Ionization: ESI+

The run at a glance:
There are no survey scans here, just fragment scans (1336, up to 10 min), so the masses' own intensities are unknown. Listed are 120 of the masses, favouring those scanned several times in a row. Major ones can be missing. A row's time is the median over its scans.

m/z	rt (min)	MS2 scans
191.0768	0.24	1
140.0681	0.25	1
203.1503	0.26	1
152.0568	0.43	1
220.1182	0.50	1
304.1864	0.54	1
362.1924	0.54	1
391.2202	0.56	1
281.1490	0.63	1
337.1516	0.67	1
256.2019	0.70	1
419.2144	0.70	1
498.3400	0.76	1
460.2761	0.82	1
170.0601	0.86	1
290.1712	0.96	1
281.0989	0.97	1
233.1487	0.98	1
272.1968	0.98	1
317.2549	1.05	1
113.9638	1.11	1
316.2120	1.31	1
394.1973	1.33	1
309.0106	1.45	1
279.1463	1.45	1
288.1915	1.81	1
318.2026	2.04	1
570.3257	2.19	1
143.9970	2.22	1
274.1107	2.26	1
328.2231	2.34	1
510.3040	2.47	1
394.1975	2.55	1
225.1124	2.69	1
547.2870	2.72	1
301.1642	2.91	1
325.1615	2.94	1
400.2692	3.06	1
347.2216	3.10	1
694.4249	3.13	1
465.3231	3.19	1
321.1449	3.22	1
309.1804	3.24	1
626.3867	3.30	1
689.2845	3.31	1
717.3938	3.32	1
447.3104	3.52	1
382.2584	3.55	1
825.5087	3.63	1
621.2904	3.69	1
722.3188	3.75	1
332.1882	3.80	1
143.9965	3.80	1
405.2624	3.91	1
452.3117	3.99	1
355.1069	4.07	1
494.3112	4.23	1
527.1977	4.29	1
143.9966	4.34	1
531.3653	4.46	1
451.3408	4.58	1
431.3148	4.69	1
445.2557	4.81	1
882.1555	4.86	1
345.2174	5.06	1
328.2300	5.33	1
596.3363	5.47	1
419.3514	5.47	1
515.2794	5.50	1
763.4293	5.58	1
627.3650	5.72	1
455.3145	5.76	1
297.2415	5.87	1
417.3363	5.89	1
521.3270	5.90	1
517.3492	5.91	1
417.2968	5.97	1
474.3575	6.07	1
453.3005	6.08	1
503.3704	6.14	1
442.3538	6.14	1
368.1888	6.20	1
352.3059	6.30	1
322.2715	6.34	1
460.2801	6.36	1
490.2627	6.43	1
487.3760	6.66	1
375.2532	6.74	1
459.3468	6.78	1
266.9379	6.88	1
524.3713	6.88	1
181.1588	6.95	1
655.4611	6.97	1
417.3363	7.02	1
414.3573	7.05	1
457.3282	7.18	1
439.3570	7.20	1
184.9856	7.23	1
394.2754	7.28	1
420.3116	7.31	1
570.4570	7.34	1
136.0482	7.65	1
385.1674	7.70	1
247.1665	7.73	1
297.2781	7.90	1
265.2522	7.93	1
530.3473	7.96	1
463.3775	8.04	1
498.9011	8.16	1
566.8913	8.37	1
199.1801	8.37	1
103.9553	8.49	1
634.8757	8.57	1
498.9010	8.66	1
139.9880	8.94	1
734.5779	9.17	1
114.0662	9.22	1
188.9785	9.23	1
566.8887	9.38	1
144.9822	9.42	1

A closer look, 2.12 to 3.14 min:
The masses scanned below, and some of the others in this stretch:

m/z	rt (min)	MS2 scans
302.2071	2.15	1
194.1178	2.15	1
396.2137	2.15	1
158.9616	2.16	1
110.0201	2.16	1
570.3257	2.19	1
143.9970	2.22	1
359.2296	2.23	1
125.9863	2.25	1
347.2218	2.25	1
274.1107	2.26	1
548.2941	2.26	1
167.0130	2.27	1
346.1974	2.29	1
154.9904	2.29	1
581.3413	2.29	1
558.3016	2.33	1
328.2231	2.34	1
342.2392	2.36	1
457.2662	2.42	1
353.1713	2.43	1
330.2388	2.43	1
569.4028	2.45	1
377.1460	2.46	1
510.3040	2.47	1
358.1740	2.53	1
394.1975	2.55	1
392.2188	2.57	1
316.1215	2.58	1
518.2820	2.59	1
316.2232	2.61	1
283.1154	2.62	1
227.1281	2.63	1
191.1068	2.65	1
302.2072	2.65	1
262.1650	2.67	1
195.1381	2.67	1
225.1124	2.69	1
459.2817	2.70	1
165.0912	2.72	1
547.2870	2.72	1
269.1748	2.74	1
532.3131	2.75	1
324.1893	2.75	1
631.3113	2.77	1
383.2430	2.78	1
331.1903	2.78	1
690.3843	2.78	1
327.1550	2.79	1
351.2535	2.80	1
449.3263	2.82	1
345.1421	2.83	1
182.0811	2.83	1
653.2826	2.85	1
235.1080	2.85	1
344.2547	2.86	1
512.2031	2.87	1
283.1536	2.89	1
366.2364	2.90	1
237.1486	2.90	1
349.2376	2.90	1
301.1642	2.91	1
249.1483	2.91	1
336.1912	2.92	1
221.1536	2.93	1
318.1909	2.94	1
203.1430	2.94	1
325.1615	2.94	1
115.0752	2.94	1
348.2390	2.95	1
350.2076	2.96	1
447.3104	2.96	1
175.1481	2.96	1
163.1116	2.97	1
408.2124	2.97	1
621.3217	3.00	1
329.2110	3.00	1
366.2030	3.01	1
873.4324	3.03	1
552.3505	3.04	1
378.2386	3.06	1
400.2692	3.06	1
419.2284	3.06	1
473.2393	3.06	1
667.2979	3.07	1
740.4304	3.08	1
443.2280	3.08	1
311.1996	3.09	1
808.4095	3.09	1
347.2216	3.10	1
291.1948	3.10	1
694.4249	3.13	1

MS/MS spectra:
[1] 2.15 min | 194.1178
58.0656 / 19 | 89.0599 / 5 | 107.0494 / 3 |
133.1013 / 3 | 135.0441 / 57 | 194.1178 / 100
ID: Tentatively (4-carboxyphenyl)methyl-trimethylazanium, C[N+](C)(C)Cc1ccc(C(=O)O)cc1 (C11H16NO2, [M]+).
Fragment ions:
58.0656 = C3H8N+
107.0494 = C7H7O+ (C4H9NO lost)
133.1013 = C10H13+ (CH3NO2 lost)
135.0441 = C8H7O2+ (C3H9N lost)
194.1178 = C11H16NO2+ precursor
Ranked candidates for C11H16NO2 [M]+:
(4-carboxyphenyl)methyl-trimethylazanium, C[N+](C)(C)Cc1ccc(C(=O)O)cc1: 0.56
(3-carboxyphenyl)methyl-trimethylazanium, C[N+](C)(C)Cc1cccc(C(=O)O)c1: 0.06
not listed: 0.38

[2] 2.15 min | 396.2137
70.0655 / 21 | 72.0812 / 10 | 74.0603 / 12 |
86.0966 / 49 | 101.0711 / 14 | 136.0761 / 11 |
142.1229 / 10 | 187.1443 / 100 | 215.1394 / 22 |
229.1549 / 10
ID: Ion C19H30N3O6+, likely [M+H]+ of C19H29N3O6; structure open. Class: Polypeptides.
Fragment ions:
70.0655 = C4H8N+
72.0812 = C4H10N+
74.0603 = C3H8NO+
86.0966 = C5H12N+
101.0711 = C4H9N2O+
136.0761 = C8H10NO+
142.1229 = C8H16NO+
187.1443 = C9H19N2O2+
215.1394 = C10H19N2O3+
229.1549 = C11H21N2O3+
Ranked candidates for C19H29N3O6 [M+H]+:
Thr-Leu-Tyr, CC(C)CC(NC(=O)C(N)C(C)O)C(=O)NC(Cc1ccc(O)cc1)C(=O)O: 0.27
Thr-Ile-Tyr, CCC(C)C(NC(=O)C(N)C(C)O)C(=O)NC(Cc1ccc(O)cc1)C(=O)O: 0.11
not listed: 0.62

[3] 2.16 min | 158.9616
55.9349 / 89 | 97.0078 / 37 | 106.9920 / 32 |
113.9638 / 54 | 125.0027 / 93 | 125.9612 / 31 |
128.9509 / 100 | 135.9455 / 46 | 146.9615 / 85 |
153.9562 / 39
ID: Likely salt cluster ion.

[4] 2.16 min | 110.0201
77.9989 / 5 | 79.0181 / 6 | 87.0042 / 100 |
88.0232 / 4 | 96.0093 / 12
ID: Likely inorganic or metal-containing ion.

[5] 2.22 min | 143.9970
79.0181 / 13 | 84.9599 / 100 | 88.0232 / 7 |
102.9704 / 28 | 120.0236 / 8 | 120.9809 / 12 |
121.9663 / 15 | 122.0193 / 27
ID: Likely inorganic or metal-containing ion.

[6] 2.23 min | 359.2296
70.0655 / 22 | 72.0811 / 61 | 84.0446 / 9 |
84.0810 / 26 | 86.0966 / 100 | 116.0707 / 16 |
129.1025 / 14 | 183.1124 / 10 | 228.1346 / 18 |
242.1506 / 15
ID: [M+H]+ of C16H30N4O5; a weak lead is Gln-Val-Leu, CC(C)CC(NC(=O)C(NC(=O)C(N)CCC(N)=O)C(C)C)C(=O)O or something close to it.
Fragment ions:
70.0655 = C4H8N+
72.0811 = C4H10N+
84.0446 = C4H6NO+
84.0810 = C5H10N+
86.0966 = C5H12N+
116.0707 = C5H10NO2+
129.1025 = C6H13N2O+
183.1124 = C9H15N2O2+
228.1346 = C10H18N3O3+
242.1506 = C11H20N3O3+
Ranked candidates for C16H30N4O5 [M+H]+:
Gln-Val-Leu, CC(C)CC(NC(=O)C(NC(=O)C(N)CCC(N)=O)C(C)C)C(=O)O: 0.17
Gln-Val-Ile, CCC(C)C(NC(=O)C(NC(=O)C(N)CCC(N)=O)C(C)C)C(=O)O: 0.10
Gln-Leu-Val, CC(C)CC(NC(=O)C(N)CCC(N)=O)C(=O)NC(C(=O)O)C(C)C: 0.05
not listed: 0.68

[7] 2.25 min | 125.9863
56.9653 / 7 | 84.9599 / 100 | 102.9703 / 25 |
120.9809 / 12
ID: Reads as calcium adduct ion (CaC3H4NO2+).

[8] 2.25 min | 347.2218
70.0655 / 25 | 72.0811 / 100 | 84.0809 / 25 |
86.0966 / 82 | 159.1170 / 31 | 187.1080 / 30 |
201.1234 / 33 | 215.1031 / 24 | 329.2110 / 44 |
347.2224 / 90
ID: Losses from the precursor: H2O to 329.2110. Low-mass fragments fit 159.1170 C12H15+, 86.0966 C5H12N+, 84.0809 C5H10N+, 72.0811 C4H10N+, 70.0655 C4H8N+. Possible markers: 86.0966 (leucine or isoleucine immonium), 84.0809 (lysine or pipecolate immonium), 70.0655 (proline immonium).

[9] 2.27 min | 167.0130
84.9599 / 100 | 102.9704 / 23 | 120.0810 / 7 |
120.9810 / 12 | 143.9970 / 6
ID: Likely inorganic or metal-containing ion.

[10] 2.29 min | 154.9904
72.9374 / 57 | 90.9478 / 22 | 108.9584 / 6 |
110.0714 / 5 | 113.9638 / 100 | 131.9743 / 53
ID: Likely inorganic or metal-containing ion.

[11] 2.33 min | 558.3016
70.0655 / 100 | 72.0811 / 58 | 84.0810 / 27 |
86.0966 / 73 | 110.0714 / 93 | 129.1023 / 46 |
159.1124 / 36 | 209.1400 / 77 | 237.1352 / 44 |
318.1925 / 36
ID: Low-mass fragments fit 110.0714 C5H8N3+, 86.0966 C5H12N+, 84.0810 C5H10N+, 72.0811 C4H10N+, 70.0655 C4H8N+. Possible markers: 110.0714 (histidine immonium), 86.0966 (leucine or isoleucine immonium), 84.0810 (lysine or pipecolate immonium).

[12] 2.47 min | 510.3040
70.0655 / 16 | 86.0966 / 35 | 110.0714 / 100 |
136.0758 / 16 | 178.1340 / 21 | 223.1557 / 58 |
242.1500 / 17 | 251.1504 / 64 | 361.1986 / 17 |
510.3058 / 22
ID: Ion C23H40N7O6+, likely [M+H]+ of C23H39N7O6; structure open.
Fragment ions:
70.0655 = C4H8N+
86.0966 = C5H12N+
110.0714 = C5H8N3+
136.0758 = C8H10NO+
178.1340 = C10H16N3+
223.1557 = C11H19N4O+
242.1500 = C11H20N3O3+
361.1986 = C17H25N6O3+
510.3058 = C23H40N7O6+ precursor

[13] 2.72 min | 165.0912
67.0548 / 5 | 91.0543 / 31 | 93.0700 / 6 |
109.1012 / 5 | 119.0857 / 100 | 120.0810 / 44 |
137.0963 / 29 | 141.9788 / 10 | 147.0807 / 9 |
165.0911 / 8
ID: Losses from the precursor: CO to 137.0963, CH2O2 to 119.0857. Low-mass fragments fit 137.0963 C9H13O+, 120.0810 C8H10N+, 119.0857 C9H11+, 109.1012 C8H13+, 93.0700 C7H9+, 91.0543 C7H7+, 67.0548 C5H7+. Possible markers: 120.0810 (phenylalanine immonium), 91.0543 (benzyl or tropylium).

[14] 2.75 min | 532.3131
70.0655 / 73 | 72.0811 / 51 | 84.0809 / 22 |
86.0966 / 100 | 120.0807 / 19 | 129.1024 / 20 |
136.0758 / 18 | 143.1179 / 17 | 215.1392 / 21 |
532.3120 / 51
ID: Ion C25H43N5NaO6+, likely [M+Na]+ of C25H43N5O6; structure open.
Fragment ions:
70.0655 = C4H8N+
72.0811 = C4H10N+
84.0809 = C5H10N+
86.0966 = C5H12N+
120.0807 = C8H10N+
129.1024 = C6H13N2O+
136.0758 = C8H10NO+
143.1179 = C7H15N2O+
215.1392 = C10H19N2O3+
532.3120 = C25H43N5NaO6+ precursor

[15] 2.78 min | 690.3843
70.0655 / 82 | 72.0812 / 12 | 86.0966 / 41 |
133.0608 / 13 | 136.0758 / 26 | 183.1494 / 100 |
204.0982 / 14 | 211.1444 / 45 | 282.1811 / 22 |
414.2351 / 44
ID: Low-mass fragments fit 136.0758 C8H10NO+, 86.0966 C5H12N+, 72.0812 C4H10N+, 70.0655 C4H8N+. Possible markers: 136.0758 (tyrosine immonium), 86.0966 (leucine or isoleucine immonium), 70.0655 (proline immonium).

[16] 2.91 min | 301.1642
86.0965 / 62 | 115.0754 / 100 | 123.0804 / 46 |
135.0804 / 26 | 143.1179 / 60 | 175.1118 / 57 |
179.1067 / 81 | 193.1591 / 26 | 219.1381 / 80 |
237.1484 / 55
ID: Losses from the precursor: CH2O2 + H2O to 237.1484. Low-mass fragments fit 86.0965 C5H12N+. Possible markers: 86.0965 (leucine or isoleucine immonium).

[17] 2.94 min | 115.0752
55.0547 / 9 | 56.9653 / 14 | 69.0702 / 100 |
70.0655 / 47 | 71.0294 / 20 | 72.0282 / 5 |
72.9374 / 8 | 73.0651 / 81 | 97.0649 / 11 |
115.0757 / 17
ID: Losses from the precursor: H2O to 97.0649, C2H2O to 73.0651, CH2O2 to 69.0702. Low-mass fragments fit 97.0649 C6H9O+, 73.0651 C4H9O+, 70.0655 C4H8N+, 69.0702 C5H9+, 55.0547 C4H7+. Possible markers: 70.0655 (proline immonium).

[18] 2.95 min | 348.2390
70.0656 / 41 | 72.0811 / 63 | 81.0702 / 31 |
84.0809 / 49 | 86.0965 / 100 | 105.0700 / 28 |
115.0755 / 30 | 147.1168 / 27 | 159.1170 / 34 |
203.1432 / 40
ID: Best ion formula, uncertain: C17H34NO6+. Another ion of the same compound would help confirm this.
Fragment ions:
70.0656 = C4H8N+
72.0811 = C4H10N+
81.0702 = C6H9+
84.0809 = C5H10N+
86.0965 = C5H12N+
105.0700 = C8H9+
115.0755 = C6H11O2+
147.1168 = C11H15+
159.1170 = C12H15+
203.1432 = C14H19O+

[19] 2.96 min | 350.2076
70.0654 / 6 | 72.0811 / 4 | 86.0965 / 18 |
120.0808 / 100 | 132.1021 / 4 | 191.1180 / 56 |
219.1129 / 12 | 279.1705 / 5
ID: Ion C18H28N3O4+, likely [M+H]+ of C18H27N3O4; structure open.
Fragment ions:
70.0654 = C4H8N+
72.0811 = C4H10N+
86.0965 = C5H12N+
120.0808 = C8H10N+
132.1021 = C6H14NO2+
191.1180 = C11H15N2O+
219.1129 = C12H15N2O2+
279.1705 = C15H23N2O3+ (C3H5NO lost)
Ranked candidates for C18H27N3O4 [M+H]+:
Ala-Phe-Leu, CC(C)CC(NC(=O)C(Cc1ccccc1)NC(=O)C(C)N)C(=O)O: 0.16
Ala-Phe-Ile, CCC(C)C(NC(=O)C(Cc1ccccc1)NC(=O)C(C)N)C(=O)O: 0.12
not listed: 0.72

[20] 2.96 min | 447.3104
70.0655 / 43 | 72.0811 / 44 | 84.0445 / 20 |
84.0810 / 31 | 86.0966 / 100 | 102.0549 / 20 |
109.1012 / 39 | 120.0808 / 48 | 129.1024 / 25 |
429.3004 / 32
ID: Losses from the precursor: H2O to 429.3004. Low-mass fragments fit 129.1024 C6H13N2O+, 120.0808 C8H10N+, 109.1012 C8H13+, 102.0549 C4H8NO2+, 86.0966 C5H12N+, 84.0810 C5H10N+, 84.0445 C4H6NO+, 72.0811 C4H10N+, 70.0655 C4H8N+. Possible markers: 120.0808 (phenylalanine immonium), 86.0966 (leucine or isoleucine immonium), 84.0810 (lysine or pipecolate immonium).

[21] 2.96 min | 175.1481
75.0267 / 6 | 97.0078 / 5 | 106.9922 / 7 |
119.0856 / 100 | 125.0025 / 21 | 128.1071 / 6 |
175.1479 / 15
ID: Best ion formula, uncertain: C13H19+.
Fragment ions:
119.0856 = C9H11+ (C4H8 lost)
175.1479 = C13H19+ precursor

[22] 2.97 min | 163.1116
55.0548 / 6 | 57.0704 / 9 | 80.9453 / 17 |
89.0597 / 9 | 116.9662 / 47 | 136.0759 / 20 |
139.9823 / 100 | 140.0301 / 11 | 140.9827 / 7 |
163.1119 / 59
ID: Best ion formula, uncertain: C11H15O+. Another ion of the same compound would help confirm this. Some main peaks are unassigned, so the spectrum may be mixed.

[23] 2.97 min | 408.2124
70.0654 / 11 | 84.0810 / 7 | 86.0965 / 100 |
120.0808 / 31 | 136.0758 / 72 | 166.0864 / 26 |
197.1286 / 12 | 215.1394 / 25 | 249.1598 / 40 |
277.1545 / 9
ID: Ion C20H30N3O6+, likely [M+H]+ of C20H29N3O6; structure open. Class: Polypeptides.
Fragment ions:
70.0654 = C4H8N+
84.0810 = C5H10N+
86.0965 = C5H12N+
120.0808 = C8H10N+
136.0758 = C8H10NO+
166.0864 = C9H12NO2+
197.1286 = C10H17N2O2+
215.1394 = C10H19N2O3+
249.1598 = C14H21N2O2+
277.1545 = C15H21N2O3+
Ranked candidates for C20H29N3O6 [M+H]+:
Glu-Leu-Phe, CC(C)CC(NC(=O)C(N)CCC(=O)O)C(=O)NC(Cc1ccccc1)C(=O)O: 0.08
Glu-Ile-Phe, CCC(C)C(NC(=O)C(N)CCC(=O)O)C(=O)NC(Cc1ccccc1)C(=O)O: 0.03
not listed: 0.89

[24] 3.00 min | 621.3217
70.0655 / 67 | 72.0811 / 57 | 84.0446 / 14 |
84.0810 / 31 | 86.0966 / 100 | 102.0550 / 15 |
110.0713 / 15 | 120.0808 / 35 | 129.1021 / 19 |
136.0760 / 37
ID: Ion C27H46N6NaO9+, likely [M+Na]+ of C27H46N6O9; structure open. Class: Polypeptides. Another ion of the same compound would help confirm this.
Fragment ions:
70.0655 = C4H8N+
72.0811 = C4H10N+
84.0446 = C4H6NO+
84.0810 = C5H10N+
86.0966 = C5H12N+
102.0550 = C4H8NO2+
110.0713 = C5H8N3+
120.0808 = C8H10N+
129.1021 = C6H13N2O+
136.0760 = C8H10NO+

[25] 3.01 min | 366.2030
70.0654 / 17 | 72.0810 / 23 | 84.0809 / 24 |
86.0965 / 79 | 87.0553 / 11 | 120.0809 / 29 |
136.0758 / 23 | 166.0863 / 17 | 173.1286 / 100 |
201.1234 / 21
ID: [M+H]+ of C18H27N3O5; a weak lead is Ser-Leu-Phe, CC(C)CC(NC(=O)C(N)CO)C(=O)NC(Cc1ccccc1)C(=O)O or something close to it. Class: Polypeptides.
Fragment ions:
70.0654 = C4H8N+
72.0810 = C4H10N+
84.0809 = C5H10N+
86.0965 = C5H12N+
87.0553 = C3H7N2O+
120.0809 = C8H10N+
136.0758 = C8H10NO+
166.0863 = C9H12NO2+
173.1286 = C8H17N2O2+
201.1234 = C9H17N2O3+
Ranked candidates for C18H27N3O5 [M+H]+:
Ser-Leu-Phe, CC(C)CC(NC(=O)C(N)CO)C(=O)NC(Cc1ccccc1)C(=O)O: 0.25
Ser-Ile-Phe, CCC(C)C(NC(=O)C(N)CO)C(=O)NC(Cc1ccccc1)C(=O)O: 0.07
not listed: 0.68

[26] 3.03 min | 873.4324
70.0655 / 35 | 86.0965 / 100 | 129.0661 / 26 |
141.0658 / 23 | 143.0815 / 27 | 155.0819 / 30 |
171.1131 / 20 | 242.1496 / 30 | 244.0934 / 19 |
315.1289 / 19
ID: Low-mass fragments fit 171.1131 C8H15N2O2+, 155.0819 C7H11N2O2+, 143.0815 C6H11N2O2+, 141.0658 C6H9N2O2+, 129.0661 C5H9N2O2+, 86.0965 C5H12N+, 70.0655 C4H8N+. Possible markers: 86.0965 (leucine or isoleucine immonium), 70.0655 (proline immonium).

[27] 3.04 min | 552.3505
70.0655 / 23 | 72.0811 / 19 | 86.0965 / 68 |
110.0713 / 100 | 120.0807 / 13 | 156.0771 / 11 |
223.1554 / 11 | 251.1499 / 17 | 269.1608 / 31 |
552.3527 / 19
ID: Best ion formula, uncertain: C26H46N7O6+.
Fragment ions:
70.0655 = C4H8N+
72.0811 = C4H10N+
86.0965 = C5H12N+
110.0713 = C5H8N3+
120.0807 = C8H10N+
156.0771 = C6H10N3O2+
223.1554 = C11H19N4O+
269.1608 = C12H21N4O3+
552.3527 = C26H46N7O6+ precursor

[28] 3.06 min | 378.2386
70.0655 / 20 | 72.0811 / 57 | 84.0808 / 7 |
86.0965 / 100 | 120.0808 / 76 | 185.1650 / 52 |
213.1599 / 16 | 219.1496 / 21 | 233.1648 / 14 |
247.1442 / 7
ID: Ion C20H32N3O4+, likely [M+H]+ of C20H31N3O4; structure open. Class: Polypeptides.
Fragment ions:
70.0655 = C4H8N+
72.0811 = C4H10N+
84.0808 = C5H10N+
86.0965 = C5H12N+
120.0808 = C8H10N+
185.1650 = C10H21N2O+
213.1599 = C11H21N2O2+
219.1496 = C13H19N2O+
233.1648 = C14H21N2O+
247.1442 = C14H19N2O2+
Ranked candidates for C20H31N3O4 [M+H]+:
Val-Leu-Phe, CC(C)CC(NC(=O)C(N)C(C)C)C(=O)NC(Cc1ccccc1)C(=O)O: 0.19
Val-Ile-Phe, CCC(C)C(NC(=O)C(N)C(C)C)C(=O)NC(Cc1ccccc1)C(=O)O: 0.08
not listed: 0.73

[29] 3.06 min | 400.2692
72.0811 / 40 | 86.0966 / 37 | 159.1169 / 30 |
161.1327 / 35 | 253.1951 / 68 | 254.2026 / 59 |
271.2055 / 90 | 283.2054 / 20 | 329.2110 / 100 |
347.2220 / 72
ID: Best ion formula, uncertain: C21H38NO6+. Class: Steroids and steroid derivatives.
Fragment ions:
159.1169 = C12H15+
161.1327 = C12H17+
253.1951 = C19H25+
254.2026 = C19H26+•
271.2055 = C19H27O+
283.2054 = C20H27O+
329.2110 = C21H29O3+
347.2220 = C21H31O4+ (2 H2O + NH3 lost)

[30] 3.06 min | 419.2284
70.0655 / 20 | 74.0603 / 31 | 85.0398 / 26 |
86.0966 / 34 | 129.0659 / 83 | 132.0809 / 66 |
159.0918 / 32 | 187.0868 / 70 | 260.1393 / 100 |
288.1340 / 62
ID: [M+H]+ of C21H30N4O5; a weak lead is CCC(C)C(NC(=O)C(Cc1c[nH]c2ccccc12)NC(=O)C(N)C(C)O)C(=O)O or something close to it.
Fragment ions:
70.0655 = C4H8N+
74.0603 = C3H8NO+
85.0398 = C3H5N2O+
86.0966 = C5H12N+
129.0659 = C5H9N2O2+
132.0809 = C9H10N+
159.0918 = C10H11N2+
187.0868 = C11H11N2O+
260.1393 = C14H18N3O2+
288.1340 = C15H18N3O3+

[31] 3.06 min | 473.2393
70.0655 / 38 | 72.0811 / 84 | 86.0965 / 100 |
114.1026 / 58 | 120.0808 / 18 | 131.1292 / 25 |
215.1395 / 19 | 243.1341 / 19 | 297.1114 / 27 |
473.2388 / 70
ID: Ion C24H33N4O6+, likely [M+H]+ of C24H32N4O6; structure open. This scan alone may not settle the call.
Fragment ions:
70.0655 = C4H8N+
72.0811 = C4H10N+
86.0965 = C5H12N+
114.1026 = C5H12N3+
120.0808 = C8H10N+
131.1292 = C5H15N4+
215.1395 = C10H19N2O3+
243.1341 = C11H19N2O4+
297.1114 = C18H17O4+
473.2388 = C24H33N4O6+ precursor

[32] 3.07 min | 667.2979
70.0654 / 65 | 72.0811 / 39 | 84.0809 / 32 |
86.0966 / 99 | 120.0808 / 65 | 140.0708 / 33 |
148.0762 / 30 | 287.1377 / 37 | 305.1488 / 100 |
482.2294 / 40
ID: Ion C34H43N4O10+, likely [M+H]+ of C34H42N4O10; structure open. This scan alone may not settle the call.
Fragment ions:
70.0654 = C4H8N+
72.0811 = C4H10N+
84.0809 = C5H10N+
86.0966 = C5H12N+
120.0808 = C8H10N+
140.0708 = C7H10NO2+
148.0762 = C9H10NO+
287.1377 = C13H21NO6+•
305.1488 = C16H21N2O4+
482.2294 = C26H32N3O6+

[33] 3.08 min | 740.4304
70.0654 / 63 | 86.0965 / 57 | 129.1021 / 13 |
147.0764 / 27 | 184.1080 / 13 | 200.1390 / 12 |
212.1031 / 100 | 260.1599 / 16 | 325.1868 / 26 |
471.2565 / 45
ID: Low-mass fragments fit 147.0764 C5H11N2O3+, 86.0965 C5H12N+, 70.0654 C4H8N+. Possible markers: 86.0965 (leucine or isoleucine immonium), 70.0654 (proline immonium).

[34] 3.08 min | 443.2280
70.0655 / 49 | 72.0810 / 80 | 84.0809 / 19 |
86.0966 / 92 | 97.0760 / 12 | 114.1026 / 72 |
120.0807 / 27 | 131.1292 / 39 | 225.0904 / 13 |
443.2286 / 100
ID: Ion C23H31N4O5+, likely [M+H]+ of C23H30N4O5; structure open. This scan alone may not settle the call.
Fragment ions:
70.0655 = C4H8N+
72.0810 = C4H10N+
84.0809 = C5H10N+
86.0966 = C5H12N+
97.0760 = C5H9N2+
114.1026 = C5H12N3+
120.0807 = C8H10N+
131.1292 = C5H15N4+
225.0904 = C15H13O2+
443.2286 = C23H31N4O5+ precursor

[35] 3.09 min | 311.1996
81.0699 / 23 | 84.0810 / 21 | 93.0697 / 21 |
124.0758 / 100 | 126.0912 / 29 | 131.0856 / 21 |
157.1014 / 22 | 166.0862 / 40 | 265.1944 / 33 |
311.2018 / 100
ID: Losses from the precursor: CH2O2 to 265.1944. Low-mass fragments fit 157.1014 C12H13+, 131.0856 C10H11+, 93.0697 C7H9+, 84.0810 C5H10N+, 81.0699 C6H9+. Possible markers: 84.0810 (lysine or pipecolate immonium).

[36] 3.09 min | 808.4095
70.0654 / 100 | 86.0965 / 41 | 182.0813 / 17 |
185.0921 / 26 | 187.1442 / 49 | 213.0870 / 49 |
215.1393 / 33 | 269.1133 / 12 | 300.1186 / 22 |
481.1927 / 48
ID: Ion C37H58N7O13+, likely [M+H]+ of C37H57N7O13; structure open.
Fragment ions:
70.0654 = C4H8N+
86.0965 = C5H12N+
182.0813 = C9H12NO3+
185.0921 = C8H13N2O3+
187.1442 = C9H19N2O2+
213.0870 = C9H13N2O4+
215.1393 = C10H19N2O3+
300.1186 = C12H18N3O6+

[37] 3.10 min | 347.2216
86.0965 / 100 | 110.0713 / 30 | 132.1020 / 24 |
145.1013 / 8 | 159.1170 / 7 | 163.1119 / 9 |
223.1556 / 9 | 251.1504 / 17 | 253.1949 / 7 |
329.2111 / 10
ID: Low-mass fragments fit 163.1119 C11H15O+, 159.1170 C12H15+, 145.1013 C11H13+, 132.1020 C6H14NO2+, 110.0713 C5H8N3+, 86.0965 C5H12N+. Possible markers: 110.0713 (histidine immonium), 86.0965 (leucine or isoleucine immonium).

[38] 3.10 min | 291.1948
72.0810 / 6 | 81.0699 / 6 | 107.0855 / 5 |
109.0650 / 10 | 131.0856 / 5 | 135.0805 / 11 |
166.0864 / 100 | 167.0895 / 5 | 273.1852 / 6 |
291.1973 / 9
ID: Ion formula C18H27O3+; adduct and structure open. Some main peaks are unassigned, so the spectrum may be mixed.

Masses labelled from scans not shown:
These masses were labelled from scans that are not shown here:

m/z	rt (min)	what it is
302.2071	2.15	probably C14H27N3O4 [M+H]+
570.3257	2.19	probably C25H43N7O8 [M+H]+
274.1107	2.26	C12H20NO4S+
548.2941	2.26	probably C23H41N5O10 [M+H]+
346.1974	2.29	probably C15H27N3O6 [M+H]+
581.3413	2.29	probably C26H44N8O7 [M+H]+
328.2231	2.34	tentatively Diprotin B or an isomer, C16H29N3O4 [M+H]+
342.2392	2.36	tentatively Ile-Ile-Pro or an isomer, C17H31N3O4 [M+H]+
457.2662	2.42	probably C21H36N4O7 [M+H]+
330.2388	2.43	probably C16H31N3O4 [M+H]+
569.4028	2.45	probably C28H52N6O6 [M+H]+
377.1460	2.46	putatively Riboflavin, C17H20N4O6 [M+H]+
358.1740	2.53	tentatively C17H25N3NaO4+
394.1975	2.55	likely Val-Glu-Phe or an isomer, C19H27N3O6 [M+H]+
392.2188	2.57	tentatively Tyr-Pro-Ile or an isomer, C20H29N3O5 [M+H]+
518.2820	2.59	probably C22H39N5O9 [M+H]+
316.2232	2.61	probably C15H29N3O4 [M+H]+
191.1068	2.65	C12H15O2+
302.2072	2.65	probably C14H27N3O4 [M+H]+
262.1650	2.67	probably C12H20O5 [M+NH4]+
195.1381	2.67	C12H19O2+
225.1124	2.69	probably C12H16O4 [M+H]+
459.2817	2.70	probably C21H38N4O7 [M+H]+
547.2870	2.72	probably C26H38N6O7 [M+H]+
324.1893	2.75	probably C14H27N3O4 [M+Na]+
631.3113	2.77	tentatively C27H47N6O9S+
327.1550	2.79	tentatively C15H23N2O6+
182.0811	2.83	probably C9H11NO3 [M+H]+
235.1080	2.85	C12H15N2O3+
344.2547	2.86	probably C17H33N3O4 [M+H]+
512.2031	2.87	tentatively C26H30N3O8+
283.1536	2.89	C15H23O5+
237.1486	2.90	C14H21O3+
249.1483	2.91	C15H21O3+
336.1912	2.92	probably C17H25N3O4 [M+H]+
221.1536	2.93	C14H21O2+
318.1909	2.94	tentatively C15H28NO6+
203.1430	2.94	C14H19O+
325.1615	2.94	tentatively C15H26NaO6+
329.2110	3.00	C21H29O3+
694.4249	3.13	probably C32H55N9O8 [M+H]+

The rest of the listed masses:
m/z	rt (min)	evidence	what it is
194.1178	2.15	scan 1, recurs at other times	tentatively (4-carboxyphenyl)methyl-trimethylazanium, C11H16NO2 [M]+, usually a lab contaminant (perhaps background, or a peak's tail)
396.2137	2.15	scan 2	probably C19H29N3O6 [M+H]+
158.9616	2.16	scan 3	probably a salt cluster ion
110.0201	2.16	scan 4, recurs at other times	probably an inorganic or metal-containing ion (perhaps background, or a peak's tail)
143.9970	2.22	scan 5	probably an inorganic or metal-containing ion
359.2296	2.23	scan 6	tentatively Gln-Val-Leu or an isomer, C16H30N4O5 [M+H]+
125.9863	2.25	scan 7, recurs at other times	probably a calcium adduct ion (perhaps background, or a peak's tail)
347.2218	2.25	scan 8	unassigned
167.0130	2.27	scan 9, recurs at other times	probably an inorganic or metal-containing ion (perhaps background, or a peak's tail)
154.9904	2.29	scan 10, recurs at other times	probably an inorganic or metal-containing ion (perhaps background, or a peak's tail)
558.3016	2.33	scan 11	unassigned
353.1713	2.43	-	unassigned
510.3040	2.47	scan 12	probably C23H39N7O6 [M+H]+
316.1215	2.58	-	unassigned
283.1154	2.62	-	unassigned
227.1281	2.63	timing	probably [M+H-H2O]+ of the molecule that gives 262.1650 (C12H20O5)
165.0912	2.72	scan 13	unassigned
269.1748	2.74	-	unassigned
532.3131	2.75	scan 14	probably C25H43N5O6 [M+Na]+
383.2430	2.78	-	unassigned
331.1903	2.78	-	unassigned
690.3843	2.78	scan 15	unassigned
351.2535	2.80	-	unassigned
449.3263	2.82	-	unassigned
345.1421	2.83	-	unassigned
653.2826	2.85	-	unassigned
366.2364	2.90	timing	probably [M+Na]+ of the molecule that gives 344.2547 (C17H33N3O4)
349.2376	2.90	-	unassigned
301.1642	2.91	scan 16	unassigned
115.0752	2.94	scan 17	unassigned
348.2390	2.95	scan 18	tentatively C17H34NO6+
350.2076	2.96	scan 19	probably C18H27N3O4 [M+H]+
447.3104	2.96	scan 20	unassigned
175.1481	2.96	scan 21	tentatively C13H19+
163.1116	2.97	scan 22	tentatively C11H15O+ (the spectrum may be mixed)
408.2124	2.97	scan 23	probably C20H29N3O6 [M+H]+
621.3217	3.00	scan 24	probably C27H46N6O9 [M+Na]+
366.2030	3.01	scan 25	tentatively Ser-Leu-Phe or an isomer, C18H27N3O5 [M+H]+
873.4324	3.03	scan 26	unassigned
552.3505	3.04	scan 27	tentatively C26H46N7O6+
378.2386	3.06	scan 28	probably C20H31N3O4 [M+H]+
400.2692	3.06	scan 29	tentatively C21H38NO6+
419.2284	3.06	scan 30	tentatively CCC(C)C(NC(=O)C(Cc1c[nH]c2ccccc12)NC(=O)C(N)C(C)O)C(=O)O or an isomer, C21H30N4O5 [M+H]+
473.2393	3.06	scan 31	probably C24H32N4O6 [M+H]+
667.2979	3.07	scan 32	probably C34H42N4O10 [M+H]+
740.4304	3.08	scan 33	unassigned
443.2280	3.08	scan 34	probably C23H30N4O5 [M+H]+
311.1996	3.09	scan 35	unassigned
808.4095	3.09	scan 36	probably C37H57N7O13 [M+H]+
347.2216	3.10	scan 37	unassigned
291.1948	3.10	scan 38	probably C18H27O3+ (the spectrum may be mixed)

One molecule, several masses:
- At 2.67 min, 2 masses probably come from one molecule, C12H20O5: 262.1650 [M+NH4]+ and 227.1281 [M+H-H2O]+.
- At 2.86 min, 2 masses probably come from one molecule, C17H33N3O4: 344.2547 [M+H]+ and 366.2364 [M+Na]+.